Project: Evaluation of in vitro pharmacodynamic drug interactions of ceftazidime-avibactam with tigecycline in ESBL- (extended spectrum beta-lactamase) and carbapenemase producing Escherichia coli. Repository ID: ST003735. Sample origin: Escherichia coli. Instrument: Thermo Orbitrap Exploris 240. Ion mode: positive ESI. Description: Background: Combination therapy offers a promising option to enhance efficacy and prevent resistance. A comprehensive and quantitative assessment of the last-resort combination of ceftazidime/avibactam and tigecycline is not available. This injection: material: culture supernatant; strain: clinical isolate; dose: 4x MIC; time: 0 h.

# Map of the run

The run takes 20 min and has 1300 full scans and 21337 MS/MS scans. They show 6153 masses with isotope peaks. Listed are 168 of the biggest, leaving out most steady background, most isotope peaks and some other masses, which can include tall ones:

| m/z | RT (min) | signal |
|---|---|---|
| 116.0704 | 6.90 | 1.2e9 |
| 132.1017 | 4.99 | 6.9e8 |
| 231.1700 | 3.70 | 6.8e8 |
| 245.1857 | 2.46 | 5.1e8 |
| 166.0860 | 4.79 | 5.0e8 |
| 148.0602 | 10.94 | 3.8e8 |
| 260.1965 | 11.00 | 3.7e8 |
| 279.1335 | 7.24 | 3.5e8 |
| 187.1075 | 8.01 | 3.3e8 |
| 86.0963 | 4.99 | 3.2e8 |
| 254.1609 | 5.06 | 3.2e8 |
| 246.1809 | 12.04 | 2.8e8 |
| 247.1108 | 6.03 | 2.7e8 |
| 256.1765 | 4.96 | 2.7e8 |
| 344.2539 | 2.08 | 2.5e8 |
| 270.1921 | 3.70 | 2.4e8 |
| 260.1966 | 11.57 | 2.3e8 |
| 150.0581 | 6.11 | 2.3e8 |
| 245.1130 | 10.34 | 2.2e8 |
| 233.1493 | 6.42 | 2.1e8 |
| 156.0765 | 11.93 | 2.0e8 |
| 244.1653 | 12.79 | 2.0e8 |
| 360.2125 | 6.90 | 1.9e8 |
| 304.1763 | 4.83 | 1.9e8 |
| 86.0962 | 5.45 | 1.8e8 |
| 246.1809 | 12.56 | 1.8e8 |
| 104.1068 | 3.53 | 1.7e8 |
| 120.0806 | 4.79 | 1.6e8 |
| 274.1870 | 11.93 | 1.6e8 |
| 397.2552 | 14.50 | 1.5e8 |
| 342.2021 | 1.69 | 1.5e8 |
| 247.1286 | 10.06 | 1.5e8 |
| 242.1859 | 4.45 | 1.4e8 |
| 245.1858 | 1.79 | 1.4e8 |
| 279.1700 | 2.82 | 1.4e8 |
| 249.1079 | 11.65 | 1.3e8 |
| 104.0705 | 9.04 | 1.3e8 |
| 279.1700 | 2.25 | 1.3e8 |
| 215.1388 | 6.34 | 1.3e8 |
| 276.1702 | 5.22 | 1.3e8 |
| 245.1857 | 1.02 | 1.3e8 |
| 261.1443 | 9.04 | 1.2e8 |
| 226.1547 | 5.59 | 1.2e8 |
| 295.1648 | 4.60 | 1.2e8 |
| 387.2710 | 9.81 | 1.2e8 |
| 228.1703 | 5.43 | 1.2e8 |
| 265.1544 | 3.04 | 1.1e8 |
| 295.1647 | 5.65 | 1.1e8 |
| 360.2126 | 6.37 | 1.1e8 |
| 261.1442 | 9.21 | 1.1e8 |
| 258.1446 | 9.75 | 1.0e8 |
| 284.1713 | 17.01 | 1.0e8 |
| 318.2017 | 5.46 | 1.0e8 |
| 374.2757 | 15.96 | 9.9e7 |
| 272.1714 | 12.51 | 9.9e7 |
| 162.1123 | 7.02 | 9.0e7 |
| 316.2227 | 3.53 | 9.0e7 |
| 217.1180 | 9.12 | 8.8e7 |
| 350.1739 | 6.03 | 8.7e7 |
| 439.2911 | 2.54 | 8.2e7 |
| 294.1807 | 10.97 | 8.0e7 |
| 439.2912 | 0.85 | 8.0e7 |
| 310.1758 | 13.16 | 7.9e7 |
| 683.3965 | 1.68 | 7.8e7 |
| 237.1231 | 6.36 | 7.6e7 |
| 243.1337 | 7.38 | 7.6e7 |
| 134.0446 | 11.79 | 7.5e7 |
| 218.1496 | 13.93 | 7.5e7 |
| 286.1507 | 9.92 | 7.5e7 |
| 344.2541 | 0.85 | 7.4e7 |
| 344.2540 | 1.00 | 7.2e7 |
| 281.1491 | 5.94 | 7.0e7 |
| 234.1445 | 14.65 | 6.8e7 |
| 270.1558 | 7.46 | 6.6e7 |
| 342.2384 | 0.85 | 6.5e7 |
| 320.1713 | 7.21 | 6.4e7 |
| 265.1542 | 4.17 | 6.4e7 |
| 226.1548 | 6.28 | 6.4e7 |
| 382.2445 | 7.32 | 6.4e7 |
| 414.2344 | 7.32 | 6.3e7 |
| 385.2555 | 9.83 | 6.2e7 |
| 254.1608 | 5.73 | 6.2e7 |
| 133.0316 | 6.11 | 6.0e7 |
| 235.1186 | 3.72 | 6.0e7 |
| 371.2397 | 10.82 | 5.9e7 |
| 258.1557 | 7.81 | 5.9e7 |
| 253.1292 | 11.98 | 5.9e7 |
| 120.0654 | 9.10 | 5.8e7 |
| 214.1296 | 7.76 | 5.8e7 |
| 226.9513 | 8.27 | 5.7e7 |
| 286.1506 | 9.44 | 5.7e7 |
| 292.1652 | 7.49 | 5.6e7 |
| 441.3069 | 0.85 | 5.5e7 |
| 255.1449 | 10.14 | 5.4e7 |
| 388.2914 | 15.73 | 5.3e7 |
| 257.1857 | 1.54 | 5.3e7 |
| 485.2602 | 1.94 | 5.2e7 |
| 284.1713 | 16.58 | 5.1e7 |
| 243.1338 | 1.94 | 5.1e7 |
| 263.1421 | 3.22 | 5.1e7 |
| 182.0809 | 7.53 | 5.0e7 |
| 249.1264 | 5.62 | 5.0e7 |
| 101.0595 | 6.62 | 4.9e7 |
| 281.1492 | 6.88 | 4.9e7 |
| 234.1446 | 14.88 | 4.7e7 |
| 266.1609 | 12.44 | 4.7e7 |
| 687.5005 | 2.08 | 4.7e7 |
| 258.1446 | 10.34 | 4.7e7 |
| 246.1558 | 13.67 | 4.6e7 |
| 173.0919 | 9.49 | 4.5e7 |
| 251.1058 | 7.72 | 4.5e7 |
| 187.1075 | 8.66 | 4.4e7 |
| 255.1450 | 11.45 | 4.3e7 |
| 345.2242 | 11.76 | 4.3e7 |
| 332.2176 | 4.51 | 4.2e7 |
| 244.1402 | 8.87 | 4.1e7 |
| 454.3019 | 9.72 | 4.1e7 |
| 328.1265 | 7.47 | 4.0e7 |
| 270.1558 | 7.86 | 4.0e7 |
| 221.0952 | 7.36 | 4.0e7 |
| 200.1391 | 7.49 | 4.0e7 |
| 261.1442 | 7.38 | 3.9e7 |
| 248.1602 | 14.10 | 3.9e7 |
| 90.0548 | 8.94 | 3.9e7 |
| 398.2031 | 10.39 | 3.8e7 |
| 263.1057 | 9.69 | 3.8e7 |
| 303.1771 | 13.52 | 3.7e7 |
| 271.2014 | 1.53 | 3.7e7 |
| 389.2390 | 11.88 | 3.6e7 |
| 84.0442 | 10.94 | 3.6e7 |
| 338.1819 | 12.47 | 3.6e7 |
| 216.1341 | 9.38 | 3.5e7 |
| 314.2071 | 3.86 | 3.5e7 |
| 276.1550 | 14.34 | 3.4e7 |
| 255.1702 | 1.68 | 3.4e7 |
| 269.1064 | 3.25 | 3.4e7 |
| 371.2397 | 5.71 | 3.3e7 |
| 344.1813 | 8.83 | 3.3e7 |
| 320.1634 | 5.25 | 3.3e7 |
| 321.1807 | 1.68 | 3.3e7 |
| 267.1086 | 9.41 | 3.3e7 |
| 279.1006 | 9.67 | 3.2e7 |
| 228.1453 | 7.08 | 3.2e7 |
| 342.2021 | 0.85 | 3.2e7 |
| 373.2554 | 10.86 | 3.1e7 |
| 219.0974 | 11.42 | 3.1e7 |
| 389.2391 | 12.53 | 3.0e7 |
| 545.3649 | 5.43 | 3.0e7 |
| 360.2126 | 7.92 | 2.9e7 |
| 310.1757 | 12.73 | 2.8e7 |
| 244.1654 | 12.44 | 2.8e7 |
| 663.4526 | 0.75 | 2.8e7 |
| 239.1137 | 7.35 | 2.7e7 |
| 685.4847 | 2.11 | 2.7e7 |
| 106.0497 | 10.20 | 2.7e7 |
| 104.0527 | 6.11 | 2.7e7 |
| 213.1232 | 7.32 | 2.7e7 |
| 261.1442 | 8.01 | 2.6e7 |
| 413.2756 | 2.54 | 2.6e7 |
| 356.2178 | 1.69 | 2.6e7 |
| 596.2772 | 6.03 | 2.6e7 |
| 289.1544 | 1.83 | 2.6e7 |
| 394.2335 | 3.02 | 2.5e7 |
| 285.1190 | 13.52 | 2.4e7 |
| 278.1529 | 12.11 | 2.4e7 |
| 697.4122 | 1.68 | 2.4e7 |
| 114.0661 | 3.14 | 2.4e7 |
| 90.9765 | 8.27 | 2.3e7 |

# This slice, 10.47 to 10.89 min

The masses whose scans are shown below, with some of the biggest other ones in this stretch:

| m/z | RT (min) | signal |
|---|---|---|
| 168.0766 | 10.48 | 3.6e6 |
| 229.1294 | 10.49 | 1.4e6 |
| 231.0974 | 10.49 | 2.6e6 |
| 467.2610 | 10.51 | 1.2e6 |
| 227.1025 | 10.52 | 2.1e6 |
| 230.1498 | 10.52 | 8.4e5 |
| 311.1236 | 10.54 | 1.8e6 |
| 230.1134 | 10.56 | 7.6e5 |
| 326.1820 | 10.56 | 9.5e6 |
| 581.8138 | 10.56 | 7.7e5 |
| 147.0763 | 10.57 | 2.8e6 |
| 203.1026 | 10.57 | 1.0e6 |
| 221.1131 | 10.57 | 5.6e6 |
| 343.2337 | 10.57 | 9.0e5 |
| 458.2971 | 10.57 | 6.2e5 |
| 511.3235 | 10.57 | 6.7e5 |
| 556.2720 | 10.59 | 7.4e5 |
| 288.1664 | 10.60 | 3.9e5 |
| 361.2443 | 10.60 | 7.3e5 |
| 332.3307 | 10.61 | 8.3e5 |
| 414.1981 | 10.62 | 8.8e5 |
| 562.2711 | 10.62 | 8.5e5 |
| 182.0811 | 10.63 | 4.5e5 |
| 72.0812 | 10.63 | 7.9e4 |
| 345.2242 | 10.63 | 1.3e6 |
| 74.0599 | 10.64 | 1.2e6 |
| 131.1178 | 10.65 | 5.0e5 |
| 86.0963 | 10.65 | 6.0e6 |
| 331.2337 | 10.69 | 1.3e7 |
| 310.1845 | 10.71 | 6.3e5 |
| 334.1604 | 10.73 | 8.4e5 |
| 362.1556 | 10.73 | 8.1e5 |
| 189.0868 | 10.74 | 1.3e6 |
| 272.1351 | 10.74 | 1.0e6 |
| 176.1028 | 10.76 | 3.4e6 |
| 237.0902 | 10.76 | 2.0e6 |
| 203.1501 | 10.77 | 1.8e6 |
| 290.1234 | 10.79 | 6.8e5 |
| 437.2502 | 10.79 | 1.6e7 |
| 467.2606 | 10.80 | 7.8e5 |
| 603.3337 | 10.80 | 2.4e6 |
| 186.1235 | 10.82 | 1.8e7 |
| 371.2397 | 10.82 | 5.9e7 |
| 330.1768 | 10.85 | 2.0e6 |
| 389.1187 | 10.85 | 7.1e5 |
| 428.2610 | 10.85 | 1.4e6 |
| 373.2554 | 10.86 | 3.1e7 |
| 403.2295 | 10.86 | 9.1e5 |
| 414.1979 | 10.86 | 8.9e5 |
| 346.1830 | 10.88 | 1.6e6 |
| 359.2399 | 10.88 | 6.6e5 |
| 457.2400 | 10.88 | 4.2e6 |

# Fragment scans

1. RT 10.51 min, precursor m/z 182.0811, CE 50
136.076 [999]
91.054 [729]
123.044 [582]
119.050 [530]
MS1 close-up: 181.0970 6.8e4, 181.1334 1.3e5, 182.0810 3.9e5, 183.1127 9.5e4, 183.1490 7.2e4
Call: [M+H]+ of C9H11NO3; a weak lead is Tyrosine, NC(Cc1ccc(O)cc1)C(=O)O or something close to it. Confidence 0.53. Class: Carboxylic acids and derivatives.
Candidates for C9H11NO3 [M+H]+, with the chance of each:
Tyrosine, NC(Cc1ccc(O)cc1)C(=O)O 0.43
o-Tyrosine, NC(Cc1ccccc1O)C(=O)O 0.04
3-Hydroxyphenylalanine, NC(Cc1cccc(O)c1)C(=O)O 0.04
something else 0.49
Annotated peaks:
m/z 136.076 C8H10NO+ (CH2O2 lost)
m/z 123.044 C7H7O2+ (C2H5NO lost)
m/z 119.050 C8H7O+ (CH5NO2 lost)
m/z 91.054 C7H7+ (C2H5NO3 lost)

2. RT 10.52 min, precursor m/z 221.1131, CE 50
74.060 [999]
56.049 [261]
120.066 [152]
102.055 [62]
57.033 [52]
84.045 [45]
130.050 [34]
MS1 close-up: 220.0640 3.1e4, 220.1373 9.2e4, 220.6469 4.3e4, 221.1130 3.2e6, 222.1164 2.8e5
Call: [M+H]+ of C8H16N2O5; a weak lead is threonyl-threonine, CC(O)C(N)C(=O)NC(C(=O)O)C(C)O or something close to it. Confidence 0.67. Class: Carboxylic acids and derivatives.
Annotated peaks:
m/z 120.066 C4H10NO3+ (C4H7NO2 lost)
m/z 102.055 C4H8NO2+ (C4H9NO3 lost)
m/z 84.045 C4H6NO+ (C4H11NO4 lost)
m/z 74.060 C3H8NO+ (C5H9NO4 lost)
m/z 57.033 C3H5O+ (C5H12N2O4 lost)
m/z 56.049 C3H6N+ (C5H11NO5 lost)

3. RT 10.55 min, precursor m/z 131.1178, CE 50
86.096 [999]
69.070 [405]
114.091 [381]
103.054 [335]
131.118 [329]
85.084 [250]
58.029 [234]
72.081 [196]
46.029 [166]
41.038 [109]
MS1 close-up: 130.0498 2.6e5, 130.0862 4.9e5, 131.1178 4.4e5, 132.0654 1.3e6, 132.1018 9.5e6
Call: C6H15N2O+; most likely C6H14N2O as [M+H]+. No structure assigned. Confidence 0.97.
Candidates for C6H14N2O [M+H]+, with the chance of each:
N-(5-aminopentyl)formamide, NCCCCCNC=O 0.45
something else 0.55
Annotated peaks:
m/z 131.118 C6H15N2O+ (precursor)
m/z 114.091 C6H12NO+ (NH3 lost)
m/z 86.096 C5H12N+ (CH3NO lost)
m/z 72.081 C4H10N+ (C2H5NO lost)
m/z 69.070 C5H9+ (CH6N2O lost)
m/z 58.029 C2H4NO+ (C4H11N lost)
m/z 46.029 CH4NO+ (C5H11N lost)
m/z 41.038 C3H5+ (C3H10N2O lost)

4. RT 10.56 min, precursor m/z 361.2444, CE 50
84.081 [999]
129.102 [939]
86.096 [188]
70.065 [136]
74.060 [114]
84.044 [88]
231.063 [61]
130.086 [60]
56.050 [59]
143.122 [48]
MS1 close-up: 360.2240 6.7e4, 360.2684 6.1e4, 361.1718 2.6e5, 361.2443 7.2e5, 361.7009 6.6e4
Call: C16H33N4O5+; most likely C16H32N4O5 as [M+H]+. No structure assigned. Confidence 0.99. Class: Polypeptides.
Candidates for C16H32N4O5 [M+H]+, with the chance of each:
Thr-Lys-Leu, CC(C)CC(NC(=O)C(CCCCN)NC(=O)C(N)C(C)O)C(=O)O 0.27
Thr-Lys-Ile, CCC(C)C(NC(=O)C(CCCCN)NC(=O)C(N)C(C)O)C(=O)O 0.05
something else 0.68
Annotated peaks:
m/z 130.086 C6H12NO2+
m/z 129.102 C6H13N2O+
m/z 86.096 C5H12N+
m/z 84.081 C5H10N+
m/z 84.044 C4H6NO+
m/z 74.060 C3H8NO+
m/z 70.065 C4H8N+
m/z 56.050 C3H6N+

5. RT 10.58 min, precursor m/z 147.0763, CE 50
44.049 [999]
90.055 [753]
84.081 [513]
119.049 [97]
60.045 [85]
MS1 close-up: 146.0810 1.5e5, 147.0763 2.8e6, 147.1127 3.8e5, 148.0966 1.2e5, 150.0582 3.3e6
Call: [M+H]+ of C5H10N2O3; a weak lead is Glycyl-Alanine, CC(NC(=O)CN)C(=O)O or something close to it. Confidence 0.69. Class: Carboxylic acids and derivatives.
Annotated peaks:
m/z 90.055 C3H8NO2+ (C2H3NO lost)
m/z 44.049 C2H6N+ (C3H5NO3 lost)

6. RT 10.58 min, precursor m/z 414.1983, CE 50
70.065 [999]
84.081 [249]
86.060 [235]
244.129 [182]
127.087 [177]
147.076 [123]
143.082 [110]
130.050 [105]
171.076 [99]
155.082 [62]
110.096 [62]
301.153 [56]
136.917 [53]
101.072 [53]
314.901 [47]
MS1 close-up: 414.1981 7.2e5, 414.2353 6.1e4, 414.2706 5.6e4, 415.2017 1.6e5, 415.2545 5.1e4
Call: C17H28N5O7+; most likely C17H27N5O7 as [M+H]+. No structure assigned. Confidence 0.99. Class: Polypeptides.
Annotated peaks:
m/z 244.129 C10H18N3O4+ (C7H10N2O3 lost)
m/z 171.076 C7H11N2O3+
m/z 155.082 C7H11N2O2+
m/z 147.076 C5H11N2O3+
m/z 143.082 C6H11N2O2+
m/z 130.050 C5H8NO3+
m/z 127.087 C6H11N2O+
m/z 110.096 C7H12N+
m/z 101.072 C4H9N2O+
m/z 86.060 C4H8NO+
m/z 84.081 C5H10N+
m/z 70.065 C4H8N+

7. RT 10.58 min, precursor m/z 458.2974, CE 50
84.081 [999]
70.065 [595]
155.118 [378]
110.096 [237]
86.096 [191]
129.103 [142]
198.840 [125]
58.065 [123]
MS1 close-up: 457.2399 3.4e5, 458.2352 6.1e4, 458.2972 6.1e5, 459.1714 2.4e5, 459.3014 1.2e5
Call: Best ion formula, uncertain: C21H40N5O6+. A better scan would help confirm this. Confidence 0.83.
Annotated peaks:
m/z 155.118 C8H15N2O+
m/z 129.103 C6H13N2O+
m/z 110.096 C7H12N+
m/z 86.096 C5H12N+
m/z 84.081 C5H10N+
m/z 70.065 C4H8N+
m/z 58.065 C3H8N+

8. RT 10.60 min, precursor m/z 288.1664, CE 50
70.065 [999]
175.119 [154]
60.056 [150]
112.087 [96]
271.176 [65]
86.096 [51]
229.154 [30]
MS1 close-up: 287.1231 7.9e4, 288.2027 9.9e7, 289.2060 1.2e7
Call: Best ion formula, uncertain: C11H22N5O4+. Confidence 0.69. Class: Carboxylic acids and derivatives. The spectrum may be mixed.
Candidates for C11H21N5O4 [M+H]+, with the chance of each:
Arginylhydroxyproline, N=C(N)NCCCC(N)C(=O)N1CC(O)CC1C(=O)O 0.13
something else 0.87
Annotated peaks:
m/z 175.119 C6H15N4O2+ (C5H7NO2 lost)
m/z 112.087 C5H10N3+ (C6H12N2O4 lost)
m/z 86.096 C5H12N+
m/z 70.065 C4H8N+

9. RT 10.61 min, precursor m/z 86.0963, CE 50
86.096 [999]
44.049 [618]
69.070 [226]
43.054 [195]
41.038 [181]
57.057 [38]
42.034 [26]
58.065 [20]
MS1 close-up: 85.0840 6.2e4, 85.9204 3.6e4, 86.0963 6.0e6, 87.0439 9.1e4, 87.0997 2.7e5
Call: The ion is C5H12N+. Possibly formed in the source. Confidence 1.00.
Annotated peaks:
m/z 86.096 C5H12N+ (precursor)
m/z 69.070 C5H9+ (NH3 lost)
m/z 44.049 C2H6N+ (C3H6 lost)
m/z 43.054 C3H7+ (C2H5N lost)
m/z 42.034 C2H4N+ (C3H8 lost)
m/z 41.038 C3H5+ (C2H7N lost)

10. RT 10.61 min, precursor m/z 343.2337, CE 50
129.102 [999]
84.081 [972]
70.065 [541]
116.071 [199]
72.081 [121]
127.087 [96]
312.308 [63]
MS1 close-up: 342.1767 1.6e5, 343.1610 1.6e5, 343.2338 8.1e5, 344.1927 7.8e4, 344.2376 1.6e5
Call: [M+H]+ of C16H30N4O4; a weak lead is Lys-Val-Pro, CC(C)C(NC(=O)C(N)CCCCN)C(=O)N1CCCC1C(=O)O or something close to it. Confidence 0.50.
Candidates for C16H30N4O4 [M+H]+, with the chance of each:
Lys-Val-Pro, CC(C)C(NC(=O)C(N)CCCCN)C(=O)N1CCCC1C(=O)O 0.38
Val-Lys-Pro, CC(C)C(N)C(=O)NC(CCCCN)C(=O)N1CCCC1C(=O)O 0.03
something else 0.59
Annotated peaks:
m/z 129.102 C6H13N2O+
m/z 127.087 C6H11N2O+
m/z 116.071 C5H10NO2+
m/z 84.081 C5H10N+
m/z 72.081 C4H10N+
m/z 70.065 C4H8N+

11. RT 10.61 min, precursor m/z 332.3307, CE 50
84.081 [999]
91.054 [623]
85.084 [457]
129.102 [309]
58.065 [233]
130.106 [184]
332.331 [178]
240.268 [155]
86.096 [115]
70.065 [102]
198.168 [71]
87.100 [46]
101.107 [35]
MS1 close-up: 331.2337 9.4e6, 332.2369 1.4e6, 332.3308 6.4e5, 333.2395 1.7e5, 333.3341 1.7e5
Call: Likely Benzyl-dimethyl-tetradecylammonium, CCCCCCCCCCCCCC[N+](C)(C)Cc1ccccc1 or a close isomer (C23H42N, [M]+). Confidence 0.87. Class: Benzene and substituted derivatives. The spectrum may be mixed.
Annotated peaks:
m/z 332.331 C23H42N+ (precursor)
m/z 240.268 C16H34N+ (C7H8 lost)
m/z 91.054 C7H7+
m/z 86.096 C5H12N+
m/z 84.081 C5H10N+
m/z 70.065 C4H8N+
m/z 58.065 C3H8N+

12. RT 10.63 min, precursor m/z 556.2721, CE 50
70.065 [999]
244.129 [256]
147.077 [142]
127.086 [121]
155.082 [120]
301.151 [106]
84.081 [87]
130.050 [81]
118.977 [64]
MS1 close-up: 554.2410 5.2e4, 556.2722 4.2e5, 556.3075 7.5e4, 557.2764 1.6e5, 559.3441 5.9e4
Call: The ion is C23H38N7O9+. Confidence 0.99. Class: Polypeptides.
Annotated peaks:
m/z 301.151 C12H21N4O5+
m/z 155.082 C7H11N2O2+
m/z 147.077 C5H11N2O3+
m/z 130.050 C5H8NO3+
m/z 127.086 C6H11N2O+
m/z 84.081 C5H10N+
m/z 70.065 C4H8N+

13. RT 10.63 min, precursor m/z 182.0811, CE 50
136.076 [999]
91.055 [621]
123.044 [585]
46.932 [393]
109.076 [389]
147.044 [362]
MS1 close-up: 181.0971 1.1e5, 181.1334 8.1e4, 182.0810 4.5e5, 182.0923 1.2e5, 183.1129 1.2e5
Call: The ion is C9H12NO3+. Possibly formed in the source. Confidence 1.00.
Annotated peaks:
m/z 147.044 C9H7O2+ (H2O + NH3 lost)
m/z 136.076 C8H10NO+ (CH2O2 lost)
m/z 123.044 C7H7O2+ (C2H5NO lost)
m/z 91.055 C7H7+ (C2H5NO3 lost)

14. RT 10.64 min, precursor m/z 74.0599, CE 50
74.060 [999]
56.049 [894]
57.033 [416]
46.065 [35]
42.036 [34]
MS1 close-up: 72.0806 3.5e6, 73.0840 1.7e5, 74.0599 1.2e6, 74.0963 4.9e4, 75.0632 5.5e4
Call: The ion is C3H8NO+. Possibly formed in the source. Confidence 1.00.
Annotated peaks:
m/z 74.060 C3H8NO+ (precursor)
m/z 57.033 C3H5O+ (NH3 lost)
m/z 56.049 C3H6N+ (H2O lost)

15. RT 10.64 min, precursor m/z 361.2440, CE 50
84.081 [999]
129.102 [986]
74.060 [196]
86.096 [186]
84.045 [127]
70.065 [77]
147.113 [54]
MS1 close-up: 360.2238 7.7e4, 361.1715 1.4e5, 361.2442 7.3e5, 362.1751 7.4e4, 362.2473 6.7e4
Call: C16H33N4O5+; most likely C16H32N4O5 as [M+H]+. No structure assigned. Confidence 1.00. Class: Polypeptides.
Candidates for C16H32N4O5 [M+H]+, with the chance of each:
Thr-Lys-Leu, CC(C)CC(NC(=O)C(CCCCN)NC(=O)C(N)C(C)O)C(=O)O 0.27
Thr-Lys-Ile, CCC(C)C(NC(=O)C(CCCCN)NC(=O)C(N)C(C)O)C(=O)O 0.05
something else 0.68
Annotated peaks:
m/z 147.113 C6H15N2O2+
m/z 129.102 C6H13N2O+
m/z 86.096 C5H12N+
m/z 84.081 C5H10N+
m/z 84.045 C4H6NO+
m/z 74.060 C3H8NO+
m/z 70.065 C4H8N+

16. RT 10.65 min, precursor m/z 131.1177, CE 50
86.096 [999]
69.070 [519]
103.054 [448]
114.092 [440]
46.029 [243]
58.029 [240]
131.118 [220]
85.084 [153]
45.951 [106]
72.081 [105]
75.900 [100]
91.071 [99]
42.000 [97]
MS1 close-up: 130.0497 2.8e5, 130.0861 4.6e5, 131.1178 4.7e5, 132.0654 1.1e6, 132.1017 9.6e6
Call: C6H15N2O+; most likely C6H14N2O as [M+H]+. No structure assigned. Confidence 0.96. Class: Carboxylic acids and derivatives.
Candidates for C6H14N2O [M+H]+, with the chance of each:
N-(5-aminopentyl)formamide, NCCCCCNC=O 0.45
something else 0.55
Annotated peaks:
m/z 131.118 C6H15N2O+ (precursor)
m/z 114.092 C6H12NO+ (NH3 lost)
m/z 86.096 C5H12N+ (CH3NO lost)
m/z 72.081 C4H10N+ (C2H5NO lost)
m/z 69.070 C5H9+ (CH6N2O lost)
m/z 58.029 C2H4NO+ (C4H11N lost)
m/z 46.029 CH4NO+ (C5H11N lost)

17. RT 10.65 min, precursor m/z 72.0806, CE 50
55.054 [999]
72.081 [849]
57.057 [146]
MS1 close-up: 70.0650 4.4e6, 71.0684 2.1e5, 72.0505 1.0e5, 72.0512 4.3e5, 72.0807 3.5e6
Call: The ion is C4H10N+. Possibly formed in the source. Confidence 1.00.
Annotated peaks:
m/z 72.081 C4H10N+ (precursor)
m/z 55.054 C4H7+ (NH3 lost)

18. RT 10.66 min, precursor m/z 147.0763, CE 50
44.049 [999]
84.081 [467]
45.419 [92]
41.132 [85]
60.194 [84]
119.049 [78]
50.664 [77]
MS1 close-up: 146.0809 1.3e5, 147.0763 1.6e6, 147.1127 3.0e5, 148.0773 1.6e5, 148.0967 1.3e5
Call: C5H11N2O3+; most likely C5H10N2O3 as [M+H]+. No structure assigned. Confidence 0.71.
Annotated peaks:
m/z 44.049 C2H6N+ (C3H5NO3 lost)

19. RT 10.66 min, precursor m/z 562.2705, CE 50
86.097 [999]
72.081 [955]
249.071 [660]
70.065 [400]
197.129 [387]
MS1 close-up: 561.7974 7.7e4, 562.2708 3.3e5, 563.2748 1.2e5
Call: The ion is C23H40N5O11+. Confidence 0.98.
Annotated peaks:
m/z 249.071 C8H13N2O7+
m/z 197.129 C10H17N2O2+
m/z 86.097 C5H12N+
m/z 72.081 C4H10N+
m/z 70.065 C4H8N+

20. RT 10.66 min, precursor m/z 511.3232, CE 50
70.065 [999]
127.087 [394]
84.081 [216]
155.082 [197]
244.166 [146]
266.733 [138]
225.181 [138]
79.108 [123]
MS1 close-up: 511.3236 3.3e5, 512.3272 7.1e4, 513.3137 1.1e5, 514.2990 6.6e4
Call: The ion is C24H43N6O6+. Confidence 0.99. Class: Polypeptides.
Annotated peaks:
m/z 225.181 C10H21N6+
m/z 155.082 C7H11N2O2+
m/z 127.087 C6H11N2O+
m/z 84.081 C5H10N+
m/z 70.065 C4H8N+

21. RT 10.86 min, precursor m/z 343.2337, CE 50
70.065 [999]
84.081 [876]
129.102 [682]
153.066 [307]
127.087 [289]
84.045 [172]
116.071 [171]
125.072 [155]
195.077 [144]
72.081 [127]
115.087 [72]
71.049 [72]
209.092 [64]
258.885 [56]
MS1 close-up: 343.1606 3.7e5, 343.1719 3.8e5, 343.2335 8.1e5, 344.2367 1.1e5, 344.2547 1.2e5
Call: C16H31N4O4+; most likely C16H30N4O4 as [M+H]+. No structure assigned. Confidence 0.96.
Candidates for C16H30N4O4 [M+H]+, with the chance of each:
Lys-Val-Pro, CC(C)C(NC(=O)C(N)CCCCN)C(=O)N1CCCC1C(=O)O 0.38
Val-Lys-Pro, CC(C)C(N)C(=O)NC(CCCCN)C(=O)N1CCCC1C(=O)O 0.03
something else 0.59
Annotated peaks:
m/z 153.066 C7H9N2O2+ (C9H22N2O2 lost)
m/z 129.102 C6H13N2O+
m/z 127.087 C6H11N2O+
m/z 125.072 C6H9N2O+
m/z 116.071 C5H10NO2+
m/z 115.087 C5H11N2O+
m/z 84.081 C5H10N+
m/z 84.045 C4H6NO+
m/z 72.081 C4H10N+
m/z 71.049 C4H7O+
m/z 70.065 C4H8N+

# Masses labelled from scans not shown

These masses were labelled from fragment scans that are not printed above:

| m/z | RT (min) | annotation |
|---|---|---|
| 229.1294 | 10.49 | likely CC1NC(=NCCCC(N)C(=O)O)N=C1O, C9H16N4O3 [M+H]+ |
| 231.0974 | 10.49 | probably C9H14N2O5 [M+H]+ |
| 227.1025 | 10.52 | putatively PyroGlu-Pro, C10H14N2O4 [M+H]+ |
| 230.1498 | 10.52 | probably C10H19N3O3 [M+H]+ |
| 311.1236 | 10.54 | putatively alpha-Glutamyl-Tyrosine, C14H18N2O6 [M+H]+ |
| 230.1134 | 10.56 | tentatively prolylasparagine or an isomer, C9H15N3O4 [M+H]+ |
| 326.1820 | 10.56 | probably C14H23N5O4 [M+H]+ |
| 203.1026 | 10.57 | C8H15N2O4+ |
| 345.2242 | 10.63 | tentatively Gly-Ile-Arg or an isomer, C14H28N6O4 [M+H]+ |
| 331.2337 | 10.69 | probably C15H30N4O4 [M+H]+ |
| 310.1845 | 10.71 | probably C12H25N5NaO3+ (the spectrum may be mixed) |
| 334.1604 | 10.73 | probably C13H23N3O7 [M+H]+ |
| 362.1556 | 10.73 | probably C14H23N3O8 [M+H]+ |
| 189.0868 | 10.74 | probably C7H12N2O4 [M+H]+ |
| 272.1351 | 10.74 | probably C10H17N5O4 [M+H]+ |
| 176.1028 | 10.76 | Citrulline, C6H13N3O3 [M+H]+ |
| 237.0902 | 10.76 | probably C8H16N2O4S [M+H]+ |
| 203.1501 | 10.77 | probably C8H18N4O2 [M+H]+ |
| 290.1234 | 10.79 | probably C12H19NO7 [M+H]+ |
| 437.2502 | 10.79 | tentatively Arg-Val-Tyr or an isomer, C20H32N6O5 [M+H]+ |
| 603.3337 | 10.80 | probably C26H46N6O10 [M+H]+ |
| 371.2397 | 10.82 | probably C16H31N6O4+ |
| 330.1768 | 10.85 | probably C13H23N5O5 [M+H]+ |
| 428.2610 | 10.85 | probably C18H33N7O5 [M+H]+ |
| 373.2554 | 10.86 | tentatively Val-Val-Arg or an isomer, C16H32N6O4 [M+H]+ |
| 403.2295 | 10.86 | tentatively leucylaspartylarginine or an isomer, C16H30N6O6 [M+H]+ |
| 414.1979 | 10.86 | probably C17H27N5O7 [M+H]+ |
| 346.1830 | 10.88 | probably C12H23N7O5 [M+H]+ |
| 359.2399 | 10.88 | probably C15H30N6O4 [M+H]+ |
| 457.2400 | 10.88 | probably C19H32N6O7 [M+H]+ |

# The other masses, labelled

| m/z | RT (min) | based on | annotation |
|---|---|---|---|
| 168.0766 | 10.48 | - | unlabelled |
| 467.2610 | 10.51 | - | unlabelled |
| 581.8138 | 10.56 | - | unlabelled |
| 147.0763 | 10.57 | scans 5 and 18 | tentatively Glycyl-Alanine or an isomer, C5H10N2O3 [M+H]+ |
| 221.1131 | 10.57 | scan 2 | tentatively threonyl-threonine or an isomer, C8H16N2O5 [M+H]+ |
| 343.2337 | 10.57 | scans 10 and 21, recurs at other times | tentatively Lys-Val-Pro or an isomer, C16H30N4O4 [M+H]+ (perhaps background, or a peak's tail) |
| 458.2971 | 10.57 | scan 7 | tentatively C21H40N5O6+ |
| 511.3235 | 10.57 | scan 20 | C24H43N6O6+ |
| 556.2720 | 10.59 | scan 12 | C23H38N7O9+ |
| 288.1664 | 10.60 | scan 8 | tentatively C11H22N5O4+ (the spectrum may be mixed) |
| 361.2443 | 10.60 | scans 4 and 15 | probably C16H32N4O5 [M+H]+ |
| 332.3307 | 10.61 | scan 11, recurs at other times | likely Benzyl-dimethyl-tetradecylammonium or an isomer, C23H42N [M]+ (the spectrum may be mixed), usually a lab contaminant (perhaps background, or a peak's tail) |
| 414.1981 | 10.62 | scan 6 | probably C17H27N5O7 [M+H]+ |
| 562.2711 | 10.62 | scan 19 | C23H40N5O11+ |
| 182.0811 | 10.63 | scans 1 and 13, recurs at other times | tentatively Tyrosine or an isomer, C9H11NO3 [M+H]+ (perhaps background, or a peak's tail) |
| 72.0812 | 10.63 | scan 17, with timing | C4H10N+, probably an in-source fragment of the molecule that gives 562.2711 (C23H40N5O11+) |
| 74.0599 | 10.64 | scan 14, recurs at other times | C3H8NO+ (perhaps background, or a peak's tail) |
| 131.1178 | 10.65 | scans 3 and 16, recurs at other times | probably C6H14N2O [M+H]+ (perhaps background, or a peak's tail) |
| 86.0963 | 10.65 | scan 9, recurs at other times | C5H12N+ (perhaps background, or a peak's tail) |
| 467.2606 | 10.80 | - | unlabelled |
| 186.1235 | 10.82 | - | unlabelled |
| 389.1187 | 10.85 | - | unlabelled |